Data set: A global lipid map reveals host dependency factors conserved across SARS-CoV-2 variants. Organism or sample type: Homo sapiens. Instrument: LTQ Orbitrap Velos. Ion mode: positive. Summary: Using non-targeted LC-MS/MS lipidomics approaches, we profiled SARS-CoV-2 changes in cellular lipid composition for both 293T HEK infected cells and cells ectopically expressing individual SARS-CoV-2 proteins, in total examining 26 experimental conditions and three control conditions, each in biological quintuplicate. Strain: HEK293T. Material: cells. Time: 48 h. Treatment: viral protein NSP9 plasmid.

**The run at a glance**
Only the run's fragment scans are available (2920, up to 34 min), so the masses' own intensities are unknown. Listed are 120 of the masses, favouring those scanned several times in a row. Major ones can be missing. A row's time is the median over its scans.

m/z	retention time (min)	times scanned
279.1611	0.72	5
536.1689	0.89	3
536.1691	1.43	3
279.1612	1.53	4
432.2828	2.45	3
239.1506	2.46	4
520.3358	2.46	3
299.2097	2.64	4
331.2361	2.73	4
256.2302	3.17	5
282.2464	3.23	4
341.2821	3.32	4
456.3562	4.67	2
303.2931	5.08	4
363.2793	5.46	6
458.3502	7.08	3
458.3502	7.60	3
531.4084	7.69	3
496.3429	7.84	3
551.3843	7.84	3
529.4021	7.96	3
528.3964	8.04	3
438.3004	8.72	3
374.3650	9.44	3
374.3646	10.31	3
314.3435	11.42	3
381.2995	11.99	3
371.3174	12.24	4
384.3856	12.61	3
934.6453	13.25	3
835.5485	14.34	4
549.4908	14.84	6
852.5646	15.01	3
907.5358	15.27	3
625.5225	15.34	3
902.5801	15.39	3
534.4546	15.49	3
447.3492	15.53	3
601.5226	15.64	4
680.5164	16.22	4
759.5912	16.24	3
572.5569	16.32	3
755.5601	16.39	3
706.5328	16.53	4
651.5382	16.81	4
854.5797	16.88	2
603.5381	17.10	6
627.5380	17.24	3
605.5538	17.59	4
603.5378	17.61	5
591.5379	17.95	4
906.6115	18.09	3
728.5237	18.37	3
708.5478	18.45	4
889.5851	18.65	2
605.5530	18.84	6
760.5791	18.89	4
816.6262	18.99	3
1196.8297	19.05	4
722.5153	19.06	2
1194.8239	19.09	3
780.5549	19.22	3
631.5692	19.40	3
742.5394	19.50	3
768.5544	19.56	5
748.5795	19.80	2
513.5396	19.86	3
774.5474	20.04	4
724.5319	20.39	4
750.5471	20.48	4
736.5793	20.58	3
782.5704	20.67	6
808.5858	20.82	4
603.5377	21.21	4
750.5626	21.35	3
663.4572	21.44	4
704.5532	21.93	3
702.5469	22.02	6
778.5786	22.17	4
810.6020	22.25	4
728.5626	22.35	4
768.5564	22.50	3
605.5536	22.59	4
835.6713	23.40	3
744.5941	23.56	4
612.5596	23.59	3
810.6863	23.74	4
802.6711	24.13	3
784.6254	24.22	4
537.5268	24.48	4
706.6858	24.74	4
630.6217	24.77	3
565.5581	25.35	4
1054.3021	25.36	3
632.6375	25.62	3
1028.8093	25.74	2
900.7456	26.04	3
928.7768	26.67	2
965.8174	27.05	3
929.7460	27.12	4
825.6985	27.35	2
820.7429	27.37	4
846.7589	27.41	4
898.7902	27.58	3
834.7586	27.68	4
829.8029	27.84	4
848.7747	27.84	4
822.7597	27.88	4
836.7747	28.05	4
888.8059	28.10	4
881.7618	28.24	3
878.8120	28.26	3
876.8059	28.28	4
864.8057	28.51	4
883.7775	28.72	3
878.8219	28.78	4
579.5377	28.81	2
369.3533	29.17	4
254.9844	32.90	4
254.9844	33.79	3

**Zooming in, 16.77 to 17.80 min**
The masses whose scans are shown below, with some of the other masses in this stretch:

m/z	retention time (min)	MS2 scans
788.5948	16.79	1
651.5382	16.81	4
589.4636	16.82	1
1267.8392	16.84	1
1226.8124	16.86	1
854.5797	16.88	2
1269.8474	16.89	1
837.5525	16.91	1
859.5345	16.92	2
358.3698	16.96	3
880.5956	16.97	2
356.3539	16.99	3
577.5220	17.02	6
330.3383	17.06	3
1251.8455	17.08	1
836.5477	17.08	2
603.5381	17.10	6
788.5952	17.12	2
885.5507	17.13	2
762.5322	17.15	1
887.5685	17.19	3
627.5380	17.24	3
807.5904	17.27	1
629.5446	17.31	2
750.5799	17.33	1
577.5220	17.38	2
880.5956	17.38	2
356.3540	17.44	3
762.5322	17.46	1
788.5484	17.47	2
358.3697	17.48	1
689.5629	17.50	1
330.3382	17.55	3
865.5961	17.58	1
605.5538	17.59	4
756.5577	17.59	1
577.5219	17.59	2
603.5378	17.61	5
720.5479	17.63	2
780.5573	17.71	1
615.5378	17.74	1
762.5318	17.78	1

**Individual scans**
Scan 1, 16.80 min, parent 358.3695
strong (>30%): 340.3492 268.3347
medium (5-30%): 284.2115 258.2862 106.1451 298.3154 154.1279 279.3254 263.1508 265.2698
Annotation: Ion formula probably C22H48NO2+.

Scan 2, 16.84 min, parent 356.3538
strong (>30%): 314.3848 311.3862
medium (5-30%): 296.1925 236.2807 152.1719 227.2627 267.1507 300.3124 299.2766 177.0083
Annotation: Ion formula probably C22H46NO2+. Much of the strong signal is not assigned to this ion.

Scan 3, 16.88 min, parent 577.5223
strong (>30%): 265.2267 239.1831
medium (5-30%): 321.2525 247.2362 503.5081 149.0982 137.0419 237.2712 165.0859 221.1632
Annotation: Ion formula probably C37H69O4+. A better scan would help confirm this. Much of the strong signal is not assigned to this ion.

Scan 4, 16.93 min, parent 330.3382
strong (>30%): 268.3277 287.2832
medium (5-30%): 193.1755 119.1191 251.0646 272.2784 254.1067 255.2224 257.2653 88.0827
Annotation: Ion formula probably C20H44NO2+. Much of the strong signal is not assigned to this ion.

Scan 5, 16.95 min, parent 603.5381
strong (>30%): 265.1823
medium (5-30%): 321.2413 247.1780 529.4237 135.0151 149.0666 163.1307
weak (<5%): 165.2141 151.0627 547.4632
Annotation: Ion formula probably C39H71O4+. Confidence 0.58.
Peaks:
- 265.1823 C16H25O3+

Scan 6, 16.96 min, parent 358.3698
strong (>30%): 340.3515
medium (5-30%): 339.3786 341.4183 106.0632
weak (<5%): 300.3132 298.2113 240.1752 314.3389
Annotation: The ion is C22H48NO2+.

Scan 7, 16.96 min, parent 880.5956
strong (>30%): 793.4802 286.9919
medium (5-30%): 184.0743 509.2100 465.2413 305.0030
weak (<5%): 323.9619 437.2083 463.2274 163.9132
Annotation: Ion formula probably C45H87NO13P+. A better scan would help confirm this.

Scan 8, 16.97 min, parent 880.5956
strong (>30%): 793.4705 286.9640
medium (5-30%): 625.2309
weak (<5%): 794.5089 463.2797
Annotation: Ion formula probably C45H87NO13P+.

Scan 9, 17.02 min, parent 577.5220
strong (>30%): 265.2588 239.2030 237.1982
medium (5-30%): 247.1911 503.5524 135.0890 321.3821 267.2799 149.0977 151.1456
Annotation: Ion formula probably C37H69O4+. Much of the strong signal is not assigned to this ion.

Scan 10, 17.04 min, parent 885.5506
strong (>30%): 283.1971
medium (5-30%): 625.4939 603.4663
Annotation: Ion formula probably C45H83NaO13P+. A better scan would help confirm this. Much of the strong signal is not assigned to this ion.

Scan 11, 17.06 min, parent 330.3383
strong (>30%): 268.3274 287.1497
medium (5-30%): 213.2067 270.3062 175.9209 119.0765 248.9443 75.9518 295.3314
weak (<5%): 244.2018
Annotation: Ion formula probably C20H44NO2+. Much of the strong signal is not assigned to this ion.

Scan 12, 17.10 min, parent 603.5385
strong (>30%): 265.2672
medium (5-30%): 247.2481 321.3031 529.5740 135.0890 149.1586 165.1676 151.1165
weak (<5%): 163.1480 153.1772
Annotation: Ion formula probably C39H71O4+. A better scan would help confirm this. Much of the strong signal is not assigned to this ion.

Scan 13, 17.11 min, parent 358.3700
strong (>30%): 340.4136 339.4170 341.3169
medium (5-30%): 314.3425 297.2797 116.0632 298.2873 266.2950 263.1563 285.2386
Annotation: Ion formula probably C22H48NO2+.

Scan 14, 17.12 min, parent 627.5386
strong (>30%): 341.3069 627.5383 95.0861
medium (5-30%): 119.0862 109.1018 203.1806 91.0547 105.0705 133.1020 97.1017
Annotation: Ion formula probably C41H71O4+.
Peaks:
- 91.0547 C7H7+
- 95.0861 C7H11+
- 97.1017 C7H13+
- 105.0705 C8H9+
- 109.1018 C8H13+
- 119.0862 C9H11+
- 133.1020 C10H13+
- 203.1806 C15H23+
- 341.3069 C21H41O3+
- 627.5383 C41H71O4+ precursor

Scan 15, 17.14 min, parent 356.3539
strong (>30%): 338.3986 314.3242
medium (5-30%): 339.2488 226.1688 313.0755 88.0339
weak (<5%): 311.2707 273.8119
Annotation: Ion formula probably C22H46NO2+. Much of the strong signal is not assigned to this ion.

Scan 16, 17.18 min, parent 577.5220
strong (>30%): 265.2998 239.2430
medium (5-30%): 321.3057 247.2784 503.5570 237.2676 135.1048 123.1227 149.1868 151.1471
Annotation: Ion formula probably C37H69O4+. A better scan would help confirm this. Much of the strong signal is not assigned to this ion.

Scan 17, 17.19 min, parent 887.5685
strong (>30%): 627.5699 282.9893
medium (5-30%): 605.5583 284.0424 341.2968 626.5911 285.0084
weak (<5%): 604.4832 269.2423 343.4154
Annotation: Ion formula probably C47H84O13P+. A better scan would help confirm this.

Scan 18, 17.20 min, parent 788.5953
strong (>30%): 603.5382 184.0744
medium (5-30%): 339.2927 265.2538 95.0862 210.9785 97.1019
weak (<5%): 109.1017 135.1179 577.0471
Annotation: By mass alone: 97.1019 C7H13+, 95.0862 C7H11+. No confident formula. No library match.

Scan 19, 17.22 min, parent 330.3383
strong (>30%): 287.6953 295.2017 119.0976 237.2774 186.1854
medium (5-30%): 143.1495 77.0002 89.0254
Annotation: The ion is C20H44NO2+. Much of the strong signal is not assigned to this ion.

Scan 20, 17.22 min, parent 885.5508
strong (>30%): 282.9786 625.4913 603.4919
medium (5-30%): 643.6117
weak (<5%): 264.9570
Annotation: C45H83NaO13P+; most likely C45H83O13P as [M+Na]+. No structure assigned. Confidence 0.76. Likely class: Glycerophospholipids. A better scan would help confirm this.

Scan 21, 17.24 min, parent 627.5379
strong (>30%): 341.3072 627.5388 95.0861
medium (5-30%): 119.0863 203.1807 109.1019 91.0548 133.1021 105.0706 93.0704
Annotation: Ion formula probably C41H71O4+.
Peaks:
- 91.0548 C7H7+
- 93.0704 C7H9+
- 95.0861 C7H11+
- 105.0706 C8H9+
- 109.1019 C8H13+
- 119.0863 C9H11+
- 133.1021 C10H13+
- 203.1807 C15H23+
- 341.3072 C21H41O3+
- 627.5388 C41H71O4+ precursor

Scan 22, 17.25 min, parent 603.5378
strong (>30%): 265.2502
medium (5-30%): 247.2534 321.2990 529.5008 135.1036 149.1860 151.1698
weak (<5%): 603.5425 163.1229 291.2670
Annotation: Ion formula probably C39H71O4+. A better scan would help confirm this.

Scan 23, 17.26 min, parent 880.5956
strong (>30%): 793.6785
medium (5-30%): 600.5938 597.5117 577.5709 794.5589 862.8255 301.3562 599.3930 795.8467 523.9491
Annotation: Ion formula probably C45H87NO13P+. Much of the strong signal is not assigned to this ion.

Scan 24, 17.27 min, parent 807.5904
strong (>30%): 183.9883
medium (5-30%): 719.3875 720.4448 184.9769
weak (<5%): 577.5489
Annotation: A weak lead: PC 34:2;O2, C42H80NO10P, [M+NH4]+. A better scan would help confirm this. Confidence 0.69.

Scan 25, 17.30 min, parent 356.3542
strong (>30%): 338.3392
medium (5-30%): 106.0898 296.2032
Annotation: The ion is C22H46NO2+.

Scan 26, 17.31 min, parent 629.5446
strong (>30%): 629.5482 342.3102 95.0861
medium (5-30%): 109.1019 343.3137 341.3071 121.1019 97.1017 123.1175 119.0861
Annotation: By mass alone: 123.1175 C9H15+, 121.1019 C9H13+, 119.0861 C9H11+, 109.1019 C8H13+, 97.1017 C7H13+, 95.0861 C7H11+. No confident formula. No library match.

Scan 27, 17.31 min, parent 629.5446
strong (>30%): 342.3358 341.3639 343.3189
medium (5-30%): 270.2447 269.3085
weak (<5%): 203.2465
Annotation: Ion formula probably C41H71O4+. What was isolated is the M+2 isotope of that ion.

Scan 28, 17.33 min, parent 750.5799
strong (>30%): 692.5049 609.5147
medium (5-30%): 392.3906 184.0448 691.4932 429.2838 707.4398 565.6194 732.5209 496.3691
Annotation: Ranked ion formulas (unconfirmed): C42H82NNaO6P+, score 0.10. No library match.

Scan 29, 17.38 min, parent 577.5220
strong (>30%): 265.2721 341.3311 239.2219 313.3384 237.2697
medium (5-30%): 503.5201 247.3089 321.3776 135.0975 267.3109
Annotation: The ion is C37H69O4+. A better scan would help confirm this. Much of the strong signal is not assigned to this ion.

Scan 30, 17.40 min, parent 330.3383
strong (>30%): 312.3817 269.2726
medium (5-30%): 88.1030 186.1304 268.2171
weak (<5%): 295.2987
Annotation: Ion formula probably C20H44NO2+. Much of the strong signal is not assigned to this ion.

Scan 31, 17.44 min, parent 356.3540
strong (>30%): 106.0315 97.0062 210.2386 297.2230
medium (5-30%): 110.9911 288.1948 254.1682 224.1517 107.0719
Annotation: The ion is C22H46NO2+.

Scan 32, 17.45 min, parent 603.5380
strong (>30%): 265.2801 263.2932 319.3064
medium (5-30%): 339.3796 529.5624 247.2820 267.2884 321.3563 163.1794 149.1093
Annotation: Ion formula probably C39H71O4+. Much of the strong signal is not assigned to this ion.

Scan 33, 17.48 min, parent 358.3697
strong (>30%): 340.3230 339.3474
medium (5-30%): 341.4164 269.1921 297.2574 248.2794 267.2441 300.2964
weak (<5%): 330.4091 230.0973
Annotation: Ion formula probably C22H48NO2+. Much of the strong signal is not assigned to this ion.

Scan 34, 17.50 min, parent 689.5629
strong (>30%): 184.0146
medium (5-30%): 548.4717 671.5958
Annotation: Ion formula probably C38H78N2O6P+. Confidence 0.52.

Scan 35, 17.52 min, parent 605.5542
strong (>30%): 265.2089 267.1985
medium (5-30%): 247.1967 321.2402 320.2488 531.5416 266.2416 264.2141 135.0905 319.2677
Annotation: The ion is C39H73O4+. A better scan would help confirm this. Much of the strong signal is not assigned to this ion.

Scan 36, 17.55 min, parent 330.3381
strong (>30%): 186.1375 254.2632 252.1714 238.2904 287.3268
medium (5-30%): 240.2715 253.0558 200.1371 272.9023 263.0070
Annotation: The ion is C20H44NO2+. Much of the strong signal is not assigned to this ion.

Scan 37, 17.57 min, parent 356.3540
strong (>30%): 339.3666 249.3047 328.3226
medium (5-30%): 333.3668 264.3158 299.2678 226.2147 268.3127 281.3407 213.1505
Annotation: The ion is C22H46NO2+.

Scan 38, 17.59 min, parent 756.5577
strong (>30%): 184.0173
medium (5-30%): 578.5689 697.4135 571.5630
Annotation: Probably PC 34:3, C42H78NO8P, as [M+H]+. Confidence 0.81.
Peaks:
- 184.0173 C7H7NO3P+
- 578.5689 C41H72N+

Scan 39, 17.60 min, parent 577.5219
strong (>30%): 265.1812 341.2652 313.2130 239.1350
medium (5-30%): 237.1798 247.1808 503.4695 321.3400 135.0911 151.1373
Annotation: The ion is C37H69O4+. A better scan would help confirm this. Much of the strong signal is not assigned to this ion.

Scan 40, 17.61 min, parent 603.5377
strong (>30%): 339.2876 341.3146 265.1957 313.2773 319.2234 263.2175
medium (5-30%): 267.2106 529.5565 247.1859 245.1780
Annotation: Ion formula probably C39H71O4+. A better scan would help confirm this. Much of the strong signal is not assigned to this ion.

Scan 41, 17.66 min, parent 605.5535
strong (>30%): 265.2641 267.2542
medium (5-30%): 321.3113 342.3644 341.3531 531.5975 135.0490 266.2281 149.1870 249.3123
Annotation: The ion is C39H73O4+. A better scan would help confirm this. Much of the strong signal is not assigned to this ion.

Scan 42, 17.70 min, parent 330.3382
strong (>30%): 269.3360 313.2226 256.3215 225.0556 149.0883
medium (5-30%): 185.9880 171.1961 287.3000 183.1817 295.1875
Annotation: Ion formula probably C20H44NO2+. Much of the strong signal is not assigned to this ion.

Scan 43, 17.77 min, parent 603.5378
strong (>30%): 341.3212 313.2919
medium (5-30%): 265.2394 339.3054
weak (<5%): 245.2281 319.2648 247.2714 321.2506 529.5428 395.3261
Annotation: Ion formula probably C39H71O4+. A better scan would help confirm this. Confidence 0.84.
Peaks:
- 245.2281 C18H29+
- 313.2919 C23H37+
- 319.2648 C21H35O2+
- 341.3212 C25H41+

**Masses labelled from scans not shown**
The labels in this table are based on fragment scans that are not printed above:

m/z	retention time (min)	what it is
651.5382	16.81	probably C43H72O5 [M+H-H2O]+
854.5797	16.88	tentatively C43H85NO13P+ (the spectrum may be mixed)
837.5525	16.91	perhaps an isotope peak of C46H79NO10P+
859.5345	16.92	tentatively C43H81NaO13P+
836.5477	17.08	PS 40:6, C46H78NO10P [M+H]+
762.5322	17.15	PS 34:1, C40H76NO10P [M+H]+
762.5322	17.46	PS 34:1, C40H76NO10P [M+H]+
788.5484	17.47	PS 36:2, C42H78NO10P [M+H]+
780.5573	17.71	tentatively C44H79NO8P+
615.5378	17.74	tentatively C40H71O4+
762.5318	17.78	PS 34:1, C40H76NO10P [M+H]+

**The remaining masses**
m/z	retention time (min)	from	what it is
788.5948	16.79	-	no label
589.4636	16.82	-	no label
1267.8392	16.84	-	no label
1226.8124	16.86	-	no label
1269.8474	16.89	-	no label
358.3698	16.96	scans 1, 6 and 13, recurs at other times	tentatively C22H48NO2+ (perhaps background, or a peak's tail)
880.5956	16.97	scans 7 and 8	tentatively C45H87NO13P+
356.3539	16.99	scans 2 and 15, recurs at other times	tentatively C22H46NO2+ (the spectrum may be mixed) (perhaps background, or a peak's tail)
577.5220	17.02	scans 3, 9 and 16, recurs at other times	tentatively C37H69O4+ (the spectrum may be mixed) (perhaps background, or a peak's tail)
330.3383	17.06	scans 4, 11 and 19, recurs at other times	tentatively C20H44NO2+ (the spectrum may be mixed) (perhaps background, or a peak's tail)
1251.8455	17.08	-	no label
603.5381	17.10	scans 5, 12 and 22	tentatively C39H71O4+
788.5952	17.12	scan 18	no label
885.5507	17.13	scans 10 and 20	probably C45H83O13P [M+Na]+
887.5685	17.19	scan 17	tentatively C47H84O13P+
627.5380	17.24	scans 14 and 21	tentatively C41H71O4+
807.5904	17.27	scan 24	tentatively PC 34:2;O2, C42H80NO10P [M+NH4]+
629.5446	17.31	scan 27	perhaps an isotope peak of C41H71O4+
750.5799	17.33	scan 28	no label
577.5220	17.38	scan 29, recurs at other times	probably C37H69O4+ (the spectrum may be mixed) (perhaps background, or a peak's tail)
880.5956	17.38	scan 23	tentatively C45H87NO13P+ (the spectrum may be mixed)
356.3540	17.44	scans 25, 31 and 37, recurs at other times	probably C22H46NO2+ (perhaps background, or a peak's tail)
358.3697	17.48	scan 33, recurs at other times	tentatively C22H48NO2+ (the spectrum may be mixed) (perhaps background, or a peak's tail)
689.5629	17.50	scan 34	tentatively C38H78N2O6P+
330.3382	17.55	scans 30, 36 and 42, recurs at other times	tentatively C20H44NO2+ (the spectrum may be mixed) (perhaps background, or a peak's tail)
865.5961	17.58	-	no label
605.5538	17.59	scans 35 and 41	probably C39H73O4+ (the spectrum may be mixed)
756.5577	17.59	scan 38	likely PC 34:3, C42H78NO8P [M+H]+
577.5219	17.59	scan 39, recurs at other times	probably C37H69O4+ (the spectrum may be mixed) (perhaps background, or a peak's tail)
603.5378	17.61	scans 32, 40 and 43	tentatively C39H71O4+ (the spectrum may be mixed)
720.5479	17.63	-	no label